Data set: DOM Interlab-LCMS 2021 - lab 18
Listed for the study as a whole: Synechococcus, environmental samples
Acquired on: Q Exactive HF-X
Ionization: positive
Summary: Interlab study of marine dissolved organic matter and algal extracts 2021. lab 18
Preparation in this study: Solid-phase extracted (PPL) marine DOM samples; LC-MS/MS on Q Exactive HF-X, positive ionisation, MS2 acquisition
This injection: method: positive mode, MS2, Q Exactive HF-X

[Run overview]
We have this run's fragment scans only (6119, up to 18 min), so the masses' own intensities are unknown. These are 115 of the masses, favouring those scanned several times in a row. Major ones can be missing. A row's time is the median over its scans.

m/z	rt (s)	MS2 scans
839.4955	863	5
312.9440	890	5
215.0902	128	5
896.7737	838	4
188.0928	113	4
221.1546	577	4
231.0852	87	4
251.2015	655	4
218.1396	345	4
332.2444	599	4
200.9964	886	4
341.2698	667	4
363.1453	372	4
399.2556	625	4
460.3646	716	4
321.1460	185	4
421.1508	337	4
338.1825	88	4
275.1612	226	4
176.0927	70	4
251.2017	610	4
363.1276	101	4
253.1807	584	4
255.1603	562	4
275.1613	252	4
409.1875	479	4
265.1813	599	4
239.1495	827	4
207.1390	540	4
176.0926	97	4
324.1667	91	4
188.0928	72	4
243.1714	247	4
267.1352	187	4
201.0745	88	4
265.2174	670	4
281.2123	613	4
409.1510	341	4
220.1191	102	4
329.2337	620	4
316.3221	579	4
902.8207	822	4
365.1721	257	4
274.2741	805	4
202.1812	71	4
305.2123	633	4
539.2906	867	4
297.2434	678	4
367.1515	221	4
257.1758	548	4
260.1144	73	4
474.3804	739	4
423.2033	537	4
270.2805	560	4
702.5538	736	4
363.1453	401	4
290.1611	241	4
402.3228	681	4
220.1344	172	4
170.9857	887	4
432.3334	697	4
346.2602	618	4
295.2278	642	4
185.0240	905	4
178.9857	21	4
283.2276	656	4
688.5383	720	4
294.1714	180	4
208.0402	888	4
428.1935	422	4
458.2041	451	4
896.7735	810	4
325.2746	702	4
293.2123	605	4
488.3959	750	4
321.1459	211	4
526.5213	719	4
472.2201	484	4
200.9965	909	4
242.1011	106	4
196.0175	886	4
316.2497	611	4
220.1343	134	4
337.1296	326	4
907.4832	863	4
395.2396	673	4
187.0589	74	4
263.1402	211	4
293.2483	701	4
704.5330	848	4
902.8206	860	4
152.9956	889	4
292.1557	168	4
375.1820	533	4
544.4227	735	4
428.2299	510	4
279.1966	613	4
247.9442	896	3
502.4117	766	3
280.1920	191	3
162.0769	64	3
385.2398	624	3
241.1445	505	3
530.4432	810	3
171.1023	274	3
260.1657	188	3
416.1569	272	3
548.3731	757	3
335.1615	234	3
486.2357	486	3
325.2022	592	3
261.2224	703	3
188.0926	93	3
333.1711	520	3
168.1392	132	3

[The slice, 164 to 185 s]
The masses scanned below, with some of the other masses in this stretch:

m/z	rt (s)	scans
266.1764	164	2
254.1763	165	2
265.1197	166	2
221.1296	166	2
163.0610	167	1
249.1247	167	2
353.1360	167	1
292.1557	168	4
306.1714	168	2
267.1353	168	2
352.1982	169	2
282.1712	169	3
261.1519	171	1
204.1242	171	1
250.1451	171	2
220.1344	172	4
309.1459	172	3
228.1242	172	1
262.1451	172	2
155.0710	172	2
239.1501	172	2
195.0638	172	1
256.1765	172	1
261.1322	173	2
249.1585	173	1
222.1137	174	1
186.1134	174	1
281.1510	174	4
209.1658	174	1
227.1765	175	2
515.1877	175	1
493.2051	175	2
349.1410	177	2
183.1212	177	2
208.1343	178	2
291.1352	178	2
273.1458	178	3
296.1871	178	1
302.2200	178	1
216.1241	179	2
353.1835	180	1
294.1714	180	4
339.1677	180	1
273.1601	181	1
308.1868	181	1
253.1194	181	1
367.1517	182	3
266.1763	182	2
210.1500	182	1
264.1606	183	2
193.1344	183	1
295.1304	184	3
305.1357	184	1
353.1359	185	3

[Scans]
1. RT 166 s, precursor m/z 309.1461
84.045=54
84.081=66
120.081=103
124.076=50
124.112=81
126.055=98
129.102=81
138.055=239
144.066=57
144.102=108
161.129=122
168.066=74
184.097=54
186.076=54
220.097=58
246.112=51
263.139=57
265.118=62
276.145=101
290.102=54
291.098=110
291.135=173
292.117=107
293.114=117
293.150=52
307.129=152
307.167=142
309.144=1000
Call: Ion formula C15H21N2O5+; adduct and structure open. Estimated probability 0.94.
Fragment ions:
  84.045 C4H6NO+
  84.081 C5H10N+
  120.081 C8H10N+
  124.076 C7H10NO+
  124.112 C8H14N+
  126.055 C6H8NO2+
  129.102 C6H13N2O+
  138.055 C7H8NO2+
  144.066 C6H10NO3+
  144.102 C7H14NO2+
  161.129 C7H17N2O2+
  168.066 C8H10NO3+
  184.097 C9H14NO3+
  186.076 C8H12NO4+
  220.097 C12H14NO3+ (loss of C3H7NO2)
  246.112 C14H16NO3+ (loss of CH5NO2)
  263.139 C14H19N2O3+ (loss of CH2O2)
  265.118 C13H17N2O4+ (loss of C2H4O)
  291.135 C15H19N2O4+ (loss of H2O)
  293.114 C14H17N2O5+ (loss of CH4)
  309.144 C15H21N2O5+ (precursor)

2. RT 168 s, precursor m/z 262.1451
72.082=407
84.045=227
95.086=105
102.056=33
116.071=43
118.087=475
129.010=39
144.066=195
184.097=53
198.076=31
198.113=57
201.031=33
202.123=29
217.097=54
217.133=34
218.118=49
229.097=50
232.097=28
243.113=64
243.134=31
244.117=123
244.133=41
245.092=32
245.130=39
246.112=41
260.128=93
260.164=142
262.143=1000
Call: Ion formula C15H20NO3+; adduct and structure open. Estimated probability 0.99.
Fragment ions:
  72.082 C4H10N+
  84.045 C4H6NO+
  95.086 C7H11+
  102.056 C4H8NO2+
  116.071 C5H10NO2+
  118.087 C5H12NO2+
  144.066 C6H10NO3+
  184.097 C9H14NO3+ (loss of C6H6)
  198.113 C10H16NO3+ (loss of C5H4)
  202.123 C13H16NO+ (loss of C2H4O2)
  218.118 C13H16NO2+ (loss of C2H4O)
  232.097 C13H14NO3+ (loss of C2H6)
  244.133 C15H18NO2+ (loss of H2O)
  246.112 C14H16NO3+ (loss of CH4)
  262.143 C15H20NO3+ (precursor)

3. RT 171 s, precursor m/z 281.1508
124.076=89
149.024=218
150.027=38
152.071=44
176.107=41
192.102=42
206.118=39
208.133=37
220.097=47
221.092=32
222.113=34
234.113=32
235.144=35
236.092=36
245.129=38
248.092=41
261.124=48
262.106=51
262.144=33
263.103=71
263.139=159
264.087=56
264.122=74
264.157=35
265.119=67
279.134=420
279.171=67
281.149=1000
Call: Ion formula C14H21N2O4+; adduct and structure open.

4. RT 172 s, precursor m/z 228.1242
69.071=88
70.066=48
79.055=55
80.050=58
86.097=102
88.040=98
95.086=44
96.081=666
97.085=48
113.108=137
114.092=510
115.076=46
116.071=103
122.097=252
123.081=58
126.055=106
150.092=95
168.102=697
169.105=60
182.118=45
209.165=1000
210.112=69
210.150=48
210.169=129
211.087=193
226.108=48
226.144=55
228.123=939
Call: Ion formula C11H18NO4+; adduct and structure open. Estimated probability 1.00.
Fragment ions:
  69.071 C5H9+
  70.066 C4H8N+
  79.055 C6H7+
  80.050 C5H6N+
  86.097 C5H12N+
  88.040 C3H6NO2+
  95.086 C7H11+
  96.081 C6H10N+
  114.092 C6H12NO+
  115.076 C6H11O2+
  116.071 C5H10NO2+
  122.097 C8H12N+
  123.081 C8H11O+
  126.055 C6H8NO2+
  150.092 C9H12NO+ (loss of C2H6O3)
  168.102 C9H14NO2+ (loss of C2H4O2)
  182.118 C10H16NO2+ (loss of CH2O2)
  210.112 C11H16NO3+ (loss of H2O)
  228.123 C11H18NO4+ (precursor)

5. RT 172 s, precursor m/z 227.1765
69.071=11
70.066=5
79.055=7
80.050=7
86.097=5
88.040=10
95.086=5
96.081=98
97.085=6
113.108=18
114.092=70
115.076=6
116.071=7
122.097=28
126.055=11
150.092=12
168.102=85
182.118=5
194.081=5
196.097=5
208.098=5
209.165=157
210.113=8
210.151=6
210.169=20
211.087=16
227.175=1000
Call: Ion formula C12H23N2O2+; adduct and structure open. Estimated probability 1.00.
Fragment ions:
  69.071 C5H9+
  79.055 C6H7+
  80.050 C5H6N+
  88.040 C3H6NO2+
  96.081 C6H10N+
  113.108 C6H13N2+
  114.092 C6H12NO+
  116.071 C5H10NO2+
  122.097 C8H12N+
  126.055 C6H8NO2+
  150.092 C9H12NO+
  168.102 C9H14NO2+ (loss of C3H9N)
  209.165 C12H21N2O+ (loss of H2O)
  227.175 C12H23N2O2+ (precursor)

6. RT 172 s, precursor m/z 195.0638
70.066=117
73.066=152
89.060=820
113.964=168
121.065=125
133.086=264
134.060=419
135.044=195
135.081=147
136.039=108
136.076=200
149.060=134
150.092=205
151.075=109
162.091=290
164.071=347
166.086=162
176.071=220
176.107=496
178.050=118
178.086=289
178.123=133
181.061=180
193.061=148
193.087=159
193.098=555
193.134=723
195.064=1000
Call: Fragments with one fitting formula: 89.060 C4H9O2+, 73.066 C4H9O+. Often a marker: 89.060 (polyethylene glycol unit); isomers are possible.

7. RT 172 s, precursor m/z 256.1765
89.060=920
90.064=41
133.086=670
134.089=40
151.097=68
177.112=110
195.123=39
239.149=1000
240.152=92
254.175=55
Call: C10H22O6, seen as [M+NH4]+; assigned to pentaethylene glycol, OCCOCCOCCOCCOCCO. Estimated probability 0.91. Likely class: Organooxygen compounds.
Fragment ions:
  89.060 C4H9O2+ (*CCOCCO)
  133.086 C6H13O3+ (*CCOCCOCCO)
  151.097 C6H15O4+ (*OCCOCCOCCO)
  177.112 C8H17O4+ (*CCOCCOCCOCCO)
  239.149 C10H23O6+ (loss of NH3)
Possible structures for C10H22O6 [M+NH4]+ (probability):
  0.91 pentaethylene glycol, OCCOCCOCCOCCOCCO
  0.09 something else

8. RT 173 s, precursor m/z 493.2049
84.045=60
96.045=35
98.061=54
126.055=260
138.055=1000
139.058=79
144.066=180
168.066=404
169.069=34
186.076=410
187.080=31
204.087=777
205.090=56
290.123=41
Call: Ion C20H33N2O12+, likely [M+H]+ of C20H32N2O12; structure open. Estimated probability 0.92. Likely class: Organooxygen compounds.
Fragment ions:
  84.045 C4H6NO+
  98.061 C5H8NO+
  126.055 C6H8NO2+
  138.055 C7H8NO2+
  144.066 C6H10NO3+
  168.066 C8H10NO3+
  186.076 C8H12NO4+
  204.087 C8H14NO5+
  290.123 C12H20NO7+

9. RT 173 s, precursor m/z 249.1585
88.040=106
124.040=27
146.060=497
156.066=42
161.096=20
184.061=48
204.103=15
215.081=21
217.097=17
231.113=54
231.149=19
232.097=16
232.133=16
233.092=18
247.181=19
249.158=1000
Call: Ion formula C12H22N2NaO2+; adduct and structure open. This ion alone may not settle the call.

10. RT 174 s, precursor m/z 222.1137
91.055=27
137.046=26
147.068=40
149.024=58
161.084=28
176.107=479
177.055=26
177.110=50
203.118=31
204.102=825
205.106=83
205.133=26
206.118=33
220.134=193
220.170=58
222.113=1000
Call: Ion formula C12H16NO3+; adduct and structure open. Estimated probability 1.00.
Fragment ions:
  149.024 C8H5O3+ (loss of C4H11N)
  176.107 C11H14NO+ (loss of CH2O2)
  204.102 C12H14NO2+ (loss of H2O)
  222.113 C12H16NO3+ (precursor)

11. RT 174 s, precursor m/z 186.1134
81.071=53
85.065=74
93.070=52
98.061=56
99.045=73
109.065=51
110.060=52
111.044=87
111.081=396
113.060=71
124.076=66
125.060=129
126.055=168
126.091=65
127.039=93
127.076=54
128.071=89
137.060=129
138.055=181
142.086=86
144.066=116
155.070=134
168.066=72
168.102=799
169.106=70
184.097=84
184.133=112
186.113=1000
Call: Ion formula C9H16NO3+; adduct and structure open. Estimated probability 0.99.
Fragment ions:
  81.071 C6H9+
  85.065 C5H9O+
  93.070 C7H9+ (loss of C2H7NO3)
  98.061 C5H8NO+ (loss of C4H8O2)
  99.045 C5H7O2+ (loss of C4H9NO)
  109.065 C7H9O+ (loss of C2H7NO2)
  110.060 C6H8NO+ (loss of C3H8O2)
  111.044 C6H7O2+ (loss of C3H9NO)
  111.081 C7H11O+ (loss of C2H5NO2)
  113.060 C6H9O2+ (loss of C3H7NO)
  124.076 C7H10NO+ (loss of C2H6O2)
  125.060 C7H9O2+ (loss of C2H7NO)
  126.055 C6H8NO2+ (loss of C3H8O)
  126.091 C7H12NO+ (loss of C2H4O2)
  127.039 C6H7O3+ (loss of C3H9N)
  127.076 C7H11O2+ (loss of C2H5NO)
  128.071 C6H10NO2+ (loss of C3H6O)
  137.060 C8H9O2+
  138.055 C7H8NO2+
  142.086 C7H12NO2+ (loss of C2H4O)
  144.066 C6H10NO3+ (loss of C3H6)
  155.070 C8H11O3+ (loss of CH5N)
  168.102 C9H14NO2+ (loss of H2O)
  186.113 C9H16NO3+ (precursor)

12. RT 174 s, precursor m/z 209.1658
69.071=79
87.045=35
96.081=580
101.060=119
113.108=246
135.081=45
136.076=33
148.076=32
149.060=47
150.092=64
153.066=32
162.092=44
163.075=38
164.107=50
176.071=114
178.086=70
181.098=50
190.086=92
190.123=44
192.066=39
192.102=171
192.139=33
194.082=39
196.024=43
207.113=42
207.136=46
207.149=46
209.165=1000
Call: Ion formula C12H21N2O+; adduct and structure open. Estimated probability 0.96.
Fragment ions:
  69.071 C5H9+
  96.081 C6H10N+
  113.108 C6H13N2+ (loss of C6H8O)
  135.081 C9H11O+ (loss of C3H10N2)
  136.076 C8H10NO+ (loss of C4H11N)
  150.092 C9H12NO+ (loss of C3H9N)
  164.107 C10H14NO+ (loss of C2H7N)
  192.139 C12H18NO+ (loss of NH3)
  209.165 C12H21N2O+ (precursor)

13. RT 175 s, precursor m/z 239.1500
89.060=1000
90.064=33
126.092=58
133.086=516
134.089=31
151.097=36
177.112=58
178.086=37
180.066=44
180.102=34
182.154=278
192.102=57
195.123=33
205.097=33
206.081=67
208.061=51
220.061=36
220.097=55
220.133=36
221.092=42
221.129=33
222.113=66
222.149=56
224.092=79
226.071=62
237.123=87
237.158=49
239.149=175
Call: Elutes with scan 7, and the two masses fit one molecule, C10H22O6, as [M+NH4]+ there and [M+H]+ here. The ion is then C10H23O6+.
Fragment ions:
  89.060 C4H9O2+
  133.086 C6H13O3+
  177.112 C8H17O4+ (loss of C2H6O2)
  239.149 C10H23O6+ (precursor)
Possible structures for C10H22O6 [M+H]+ (probability):
  0.43 pentaethylene glycol, OCCOCCOCCOCCOCCO
  0.57 something else

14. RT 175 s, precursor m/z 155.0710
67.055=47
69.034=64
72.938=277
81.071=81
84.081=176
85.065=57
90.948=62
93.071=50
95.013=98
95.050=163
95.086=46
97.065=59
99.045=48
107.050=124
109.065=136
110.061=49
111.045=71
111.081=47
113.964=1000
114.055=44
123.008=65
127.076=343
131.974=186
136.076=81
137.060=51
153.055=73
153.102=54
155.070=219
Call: Mass differences fit CO to 127.076, CH2O2 to 109.065, C2H4O2 to 95.050. Fragments with one fitting formula: 111.045 C6H7O2+, 109.065 C7H9O+, 107.050 C7H7O+, 97.065 C6H9O+, 95.050 C6H7O+, 95.013 C5H3O2+, 85.065 C5H9O+, 81.071 C6H9+, 69.034 C4H5O+.

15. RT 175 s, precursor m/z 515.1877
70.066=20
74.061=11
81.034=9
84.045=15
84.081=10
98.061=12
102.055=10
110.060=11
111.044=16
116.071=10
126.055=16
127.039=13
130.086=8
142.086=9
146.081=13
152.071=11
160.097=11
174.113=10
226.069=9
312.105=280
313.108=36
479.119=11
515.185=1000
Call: Elutes with scan 8, and the two masses fit one molecule, C20H32N2O12, as [M+H]+ there and [M+Na]+ here. That would make the ion C20H32N2NaO12+.
Fragment ions:
  70.066 C4H8N+
  84.045 C4H6NO+
  98.061 C5H8NO+
  111.044 C6H7O2+
  126.055 C6H8NO2+
  127.039 C6H7O3+
  146.081 C6H12NO3+
  312.105 C12H19NNaO7+
  515.185 C20H32N2NaO12+ (precursor)

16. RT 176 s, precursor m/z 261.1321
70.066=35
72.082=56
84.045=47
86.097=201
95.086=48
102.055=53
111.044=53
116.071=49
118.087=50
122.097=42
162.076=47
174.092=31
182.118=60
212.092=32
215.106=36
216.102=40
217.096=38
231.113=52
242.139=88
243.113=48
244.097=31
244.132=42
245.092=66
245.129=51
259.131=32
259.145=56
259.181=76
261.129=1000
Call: Elutes with scan 7, and the two masses fit one molecule, C10H22O6, as [M+NH4]+ there and [M+Na]+ here. Without that clue: Fragments with one fitting formula: 122.097 C8H12N+, 118.087 C5H12NO2+, 116.071 C5H10NO2+, 111.044 C6H7O2+, 102.055 C4H8NO2+, 95.086 C7H11+, 86.097 C5H12N+, 84.045 C4H6NO+, 72.082 C4H10N+, 70.066 C4H8N+. Often a marker: 86.097 (leucine or isoleucine immonium), 84.045 (glutamate or glutamine fragment), 70.066 (proline immonium); isomers are possible.

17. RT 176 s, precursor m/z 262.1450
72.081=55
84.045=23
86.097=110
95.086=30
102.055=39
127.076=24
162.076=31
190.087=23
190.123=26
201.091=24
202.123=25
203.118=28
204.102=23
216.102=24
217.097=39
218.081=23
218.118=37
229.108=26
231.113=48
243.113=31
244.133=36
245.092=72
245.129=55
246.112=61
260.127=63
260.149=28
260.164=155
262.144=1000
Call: Ion formula C15H20NO3+; adduct and structure open. This scan alone may not settle the call. Estimated probability 0.93.
Fragment ions:
  72.081 C4H10N+
  84.045 C4H6NO+
  86.097 C5H12N+
  95.086 C7H11+
  102.055 C4H8NO2+
  127.076 C7H11O2+
  190.087 C11H12NO2+ (loss of C4H8O)
  190.123 C12H16NO+ (loss of C3H4O2)
  201.091 C13H13O2+ (loss of C2H7NO)
  202.123 C13H16NO+ (loss of C2H4O2)
  204.102 C12H14NO2+ (loss of C3H6O)
  216.102 C13H14NO2+ (loss of C2H6O)
  218.081 C12H12NO3+ (loss of C3H8)
  218.118 C13H16NO2+ (loss of C2H4O)
  244.133 C15H18NO2+ (loss of H2O)
  246.112 C14H16NO3+ (loss of CH4)
  262.144 C15H20NO3+ (precursor)

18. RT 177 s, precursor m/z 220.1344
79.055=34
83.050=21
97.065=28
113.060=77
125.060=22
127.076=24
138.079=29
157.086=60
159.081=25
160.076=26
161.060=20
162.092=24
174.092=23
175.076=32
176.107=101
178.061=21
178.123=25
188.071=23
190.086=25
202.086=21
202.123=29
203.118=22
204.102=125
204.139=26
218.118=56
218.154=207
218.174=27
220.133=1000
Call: Ion formula probably C13H18NO2+. Estimated probability 0.72.
Fragment ions:
  79.055 C6H7+
  83.050 C5H7O+
  97.065 C6H9O+
  113.060 C6H9O2+
  125.060 C7H9O2+ (loss of C6H9N)
  127.076 C7H11O2+ (loss of C6H7N)
  159.081 C11H11O+ (loss of C2H7NO)
  160.076 C10H10NO+ (loss of C3H8O)
  161.060 C10H9O2+ (loss of C3H9N)
  162.092 C10H12NO+ (loss of C3H6O)
  174.092 C11H12NO+ (loss of C2H6O)
  175.076 C11H11O2+ (loss of C2H7N)
  176.107 C11H14NO+ (loss of C2H4O)
  178.123 C11H16NO+ (loss of C2H2O)
  190.086 C11H12NO2+ (loss of C2H6)
  202.123 C13H16NO+ (loss of H2O)
  204.102 C12H14NO2+ (loss of CH4)
  220.133 C13H18NO2+ (precursor)

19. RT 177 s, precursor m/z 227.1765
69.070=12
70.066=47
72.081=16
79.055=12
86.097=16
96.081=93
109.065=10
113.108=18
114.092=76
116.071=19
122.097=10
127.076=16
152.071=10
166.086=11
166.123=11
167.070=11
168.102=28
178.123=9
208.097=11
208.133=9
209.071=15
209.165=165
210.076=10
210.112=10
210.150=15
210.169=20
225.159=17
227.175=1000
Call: Ion formula C12H23N2O2+; adduct and structure open. Estimated probability 0.97.
Fragment ions:
  69.070 C5H9+
  70.066 C4H8N+
  72.081 C4H10N+
  79.055 C6H7+
  86.097 C5H12N+
  96.081 C6H10N+
  109.065 C7H9O+
  113.108 C6H13N2+
  114.092 C6H12NO+
  116.071 C5H10NO2+
  122.097 C8H12N+
  127.076 C7H11O2+
  166.123 C10H16NO+ (loss of C2H7NO)
  168.102 C9H14NO2+ (loss of C3H9N)
  178.123 C11H16NO+
  209.165 C12H21N2O+ (loss of H2O)
  210.150 C12H20NO2+ (loss of NH3)
  227.175 C12H23N2O2+ (precursor)

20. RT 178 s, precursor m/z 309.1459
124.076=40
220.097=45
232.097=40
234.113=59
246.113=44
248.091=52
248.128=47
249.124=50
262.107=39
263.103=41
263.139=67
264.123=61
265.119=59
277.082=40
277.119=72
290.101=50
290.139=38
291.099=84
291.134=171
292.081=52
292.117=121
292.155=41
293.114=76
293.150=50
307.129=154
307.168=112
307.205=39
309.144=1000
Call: Ion formula C15H21N2O5+; adduct and structure open. Estimated probability 0.92.
Fragment ions:
  124.076 C7H10NO+
  220.097 C12H14NO3+ (loss of C3H7NO2)
  232.097 C13H14NO3+ (loss of C2H7NO2)
  234.113 C13H16NO3+ (loss of C2H5NO2)
  246.113 C14H16NO3+ (loss of CH5NO2)
  248.091 C13H14NO4+ (loss of C2H7NO)
  248.128 C14H18NO3+ (loss of CH3NO2)
  249.124 C13H17N2O3+ (loss of C2H4O2)
  262.107 C14H16NO4+ (loss of CH5NO)
  263.103 C13H15N2O4+ (loss of C2H6O)
  263.139 C14H19N2O3+ (loss of CH2O2)
  264.123 C14H18NO4+ (loss of CH3NO)
  265.119 C13H17N2O4+ (loss of C2H4O)
  277.119 C14H17N2O4+ (loss of CH4O)
  291.134 C15H19N2O4+ (loss of H2O)
  293.114 C14H17N2O5+ (loss of CH4)
  309.144 C15H21N2O5+ (precursor)

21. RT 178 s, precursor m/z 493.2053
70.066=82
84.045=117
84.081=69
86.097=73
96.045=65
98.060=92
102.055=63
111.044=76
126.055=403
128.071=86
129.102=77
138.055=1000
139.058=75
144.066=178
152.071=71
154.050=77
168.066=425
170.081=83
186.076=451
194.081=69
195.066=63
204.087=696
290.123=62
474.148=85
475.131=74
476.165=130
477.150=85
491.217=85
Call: Ion C20H33N2O12+, likely [M+H]+ of C20H32N2O12; structure open. Estimated probability 0.88. Likely class: Organooxygen compounds.
Fragment ions:
  70.066 C4H8N+
  84.045 C4H6NO+
  84.081 C5H10N+
  86.097 C5H12N+
  96.045 C5H6NO+
  98.060 C5H8NO+
  102.055 C4H8NO2+
  111.044 C6H7O2+
  126.055 C6H8NO2+
  128.071 C6H10NO2+
  129.102 C6H13N2O+
  138.055 C7H8NO2+
  144.066 C6H10NO3+
  152.071 C8H10NO2+
  154.050 C7H8NO3+
  168.066 C8H10NO3+
  170.081 C8H12NO3+
  186.076 C8H12NO4+
  194.081 C10H12NO3+
  195.066 C10H11O4+
  204.087 C8H14NO5+
  290.123 C12H20NO7+

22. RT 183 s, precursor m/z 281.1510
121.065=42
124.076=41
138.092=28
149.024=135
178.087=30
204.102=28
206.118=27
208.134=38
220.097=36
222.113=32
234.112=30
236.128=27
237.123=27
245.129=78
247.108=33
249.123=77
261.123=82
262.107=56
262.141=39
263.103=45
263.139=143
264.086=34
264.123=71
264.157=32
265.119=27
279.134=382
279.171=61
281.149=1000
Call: Ion C14H21N2O4+, likely [M+H]+ of C14H20N2O4; structure open.

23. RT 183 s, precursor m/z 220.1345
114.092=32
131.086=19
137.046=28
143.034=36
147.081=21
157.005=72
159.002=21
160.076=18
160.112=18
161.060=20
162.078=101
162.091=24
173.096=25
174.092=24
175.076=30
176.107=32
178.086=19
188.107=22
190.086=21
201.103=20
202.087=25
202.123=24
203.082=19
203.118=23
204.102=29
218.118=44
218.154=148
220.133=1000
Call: Ion formula probably C13H18NO2+. This scan alone may not settle the call.

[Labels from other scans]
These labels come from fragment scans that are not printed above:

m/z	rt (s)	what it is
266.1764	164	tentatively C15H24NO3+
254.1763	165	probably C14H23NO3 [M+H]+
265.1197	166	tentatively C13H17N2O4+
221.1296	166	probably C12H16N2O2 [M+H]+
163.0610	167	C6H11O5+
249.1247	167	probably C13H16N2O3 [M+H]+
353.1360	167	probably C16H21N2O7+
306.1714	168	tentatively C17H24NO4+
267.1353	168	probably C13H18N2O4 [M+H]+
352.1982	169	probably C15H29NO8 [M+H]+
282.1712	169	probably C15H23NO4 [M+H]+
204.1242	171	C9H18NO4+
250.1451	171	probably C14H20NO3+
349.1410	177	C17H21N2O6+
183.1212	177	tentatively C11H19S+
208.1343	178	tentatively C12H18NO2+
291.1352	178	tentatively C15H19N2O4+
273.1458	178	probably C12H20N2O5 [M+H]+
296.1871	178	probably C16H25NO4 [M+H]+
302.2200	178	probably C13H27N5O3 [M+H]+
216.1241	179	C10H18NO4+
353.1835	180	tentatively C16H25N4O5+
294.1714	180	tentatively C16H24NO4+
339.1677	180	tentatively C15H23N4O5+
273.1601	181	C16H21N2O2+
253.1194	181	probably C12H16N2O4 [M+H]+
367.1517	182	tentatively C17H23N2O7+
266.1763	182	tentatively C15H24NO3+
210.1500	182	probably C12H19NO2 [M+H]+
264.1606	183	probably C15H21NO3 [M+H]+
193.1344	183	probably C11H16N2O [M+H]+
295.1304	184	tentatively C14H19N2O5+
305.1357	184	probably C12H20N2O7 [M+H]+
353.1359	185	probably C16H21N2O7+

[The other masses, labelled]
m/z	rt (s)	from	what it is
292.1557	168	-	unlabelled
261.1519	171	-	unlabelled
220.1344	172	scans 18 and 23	tentatively C13H18NO2+
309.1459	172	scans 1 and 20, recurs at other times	C15H21N2O5+ (perhaps background, or a peak's tail)
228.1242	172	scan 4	C11H18NO4+
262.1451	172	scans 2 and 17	C15H20NO3+
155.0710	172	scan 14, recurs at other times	unlabelled (perhaps background, or a peak's tail)
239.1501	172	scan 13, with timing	probably [M+H]+ of the molecule that gives 256.1765 (pentaethylene glycol), usually a lab contaminant
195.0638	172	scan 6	unlabelled
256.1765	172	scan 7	pentaethylene glycol, C10H22O6 [M+NH4]+, usually a lab contaminant
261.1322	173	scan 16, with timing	probably [M+Na]+ of the molecule that gives 256.1765 (pentaethylene glycol), usually a lab contaminant
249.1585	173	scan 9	probably C12H22N2NaO2+
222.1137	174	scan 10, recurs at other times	C12H16NO3+ (perhaps background, or a peak's tail)
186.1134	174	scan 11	C9H16NO3+
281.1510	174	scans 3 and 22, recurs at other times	probably C14H20N2O4 [M+H]+ (perhaps background, or a peak's tail)
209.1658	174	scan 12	C12H21N2O+
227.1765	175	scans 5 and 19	C12H23N2O2+
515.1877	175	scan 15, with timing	probably [M+Na]+ of the molecule that gives 493.2051 (C20H32N2O12)
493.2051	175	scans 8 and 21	probably C20H32N2O12 [M+H]+
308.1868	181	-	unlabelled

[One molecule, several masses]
- At 172 s, 3 masses probably come from one molecule, pentaethylene glycol (C10H22O6), usually a lab contaminant: 256.1765 [M+NH4]+, 239.1501 [M+H]+ and 261.1322 [M+Na]+.
- At 175 s, 2 masses probably come from one molecule, C20H32N2O12: 493.2051 [M+H]+ and 515.1877 [M+Na]+.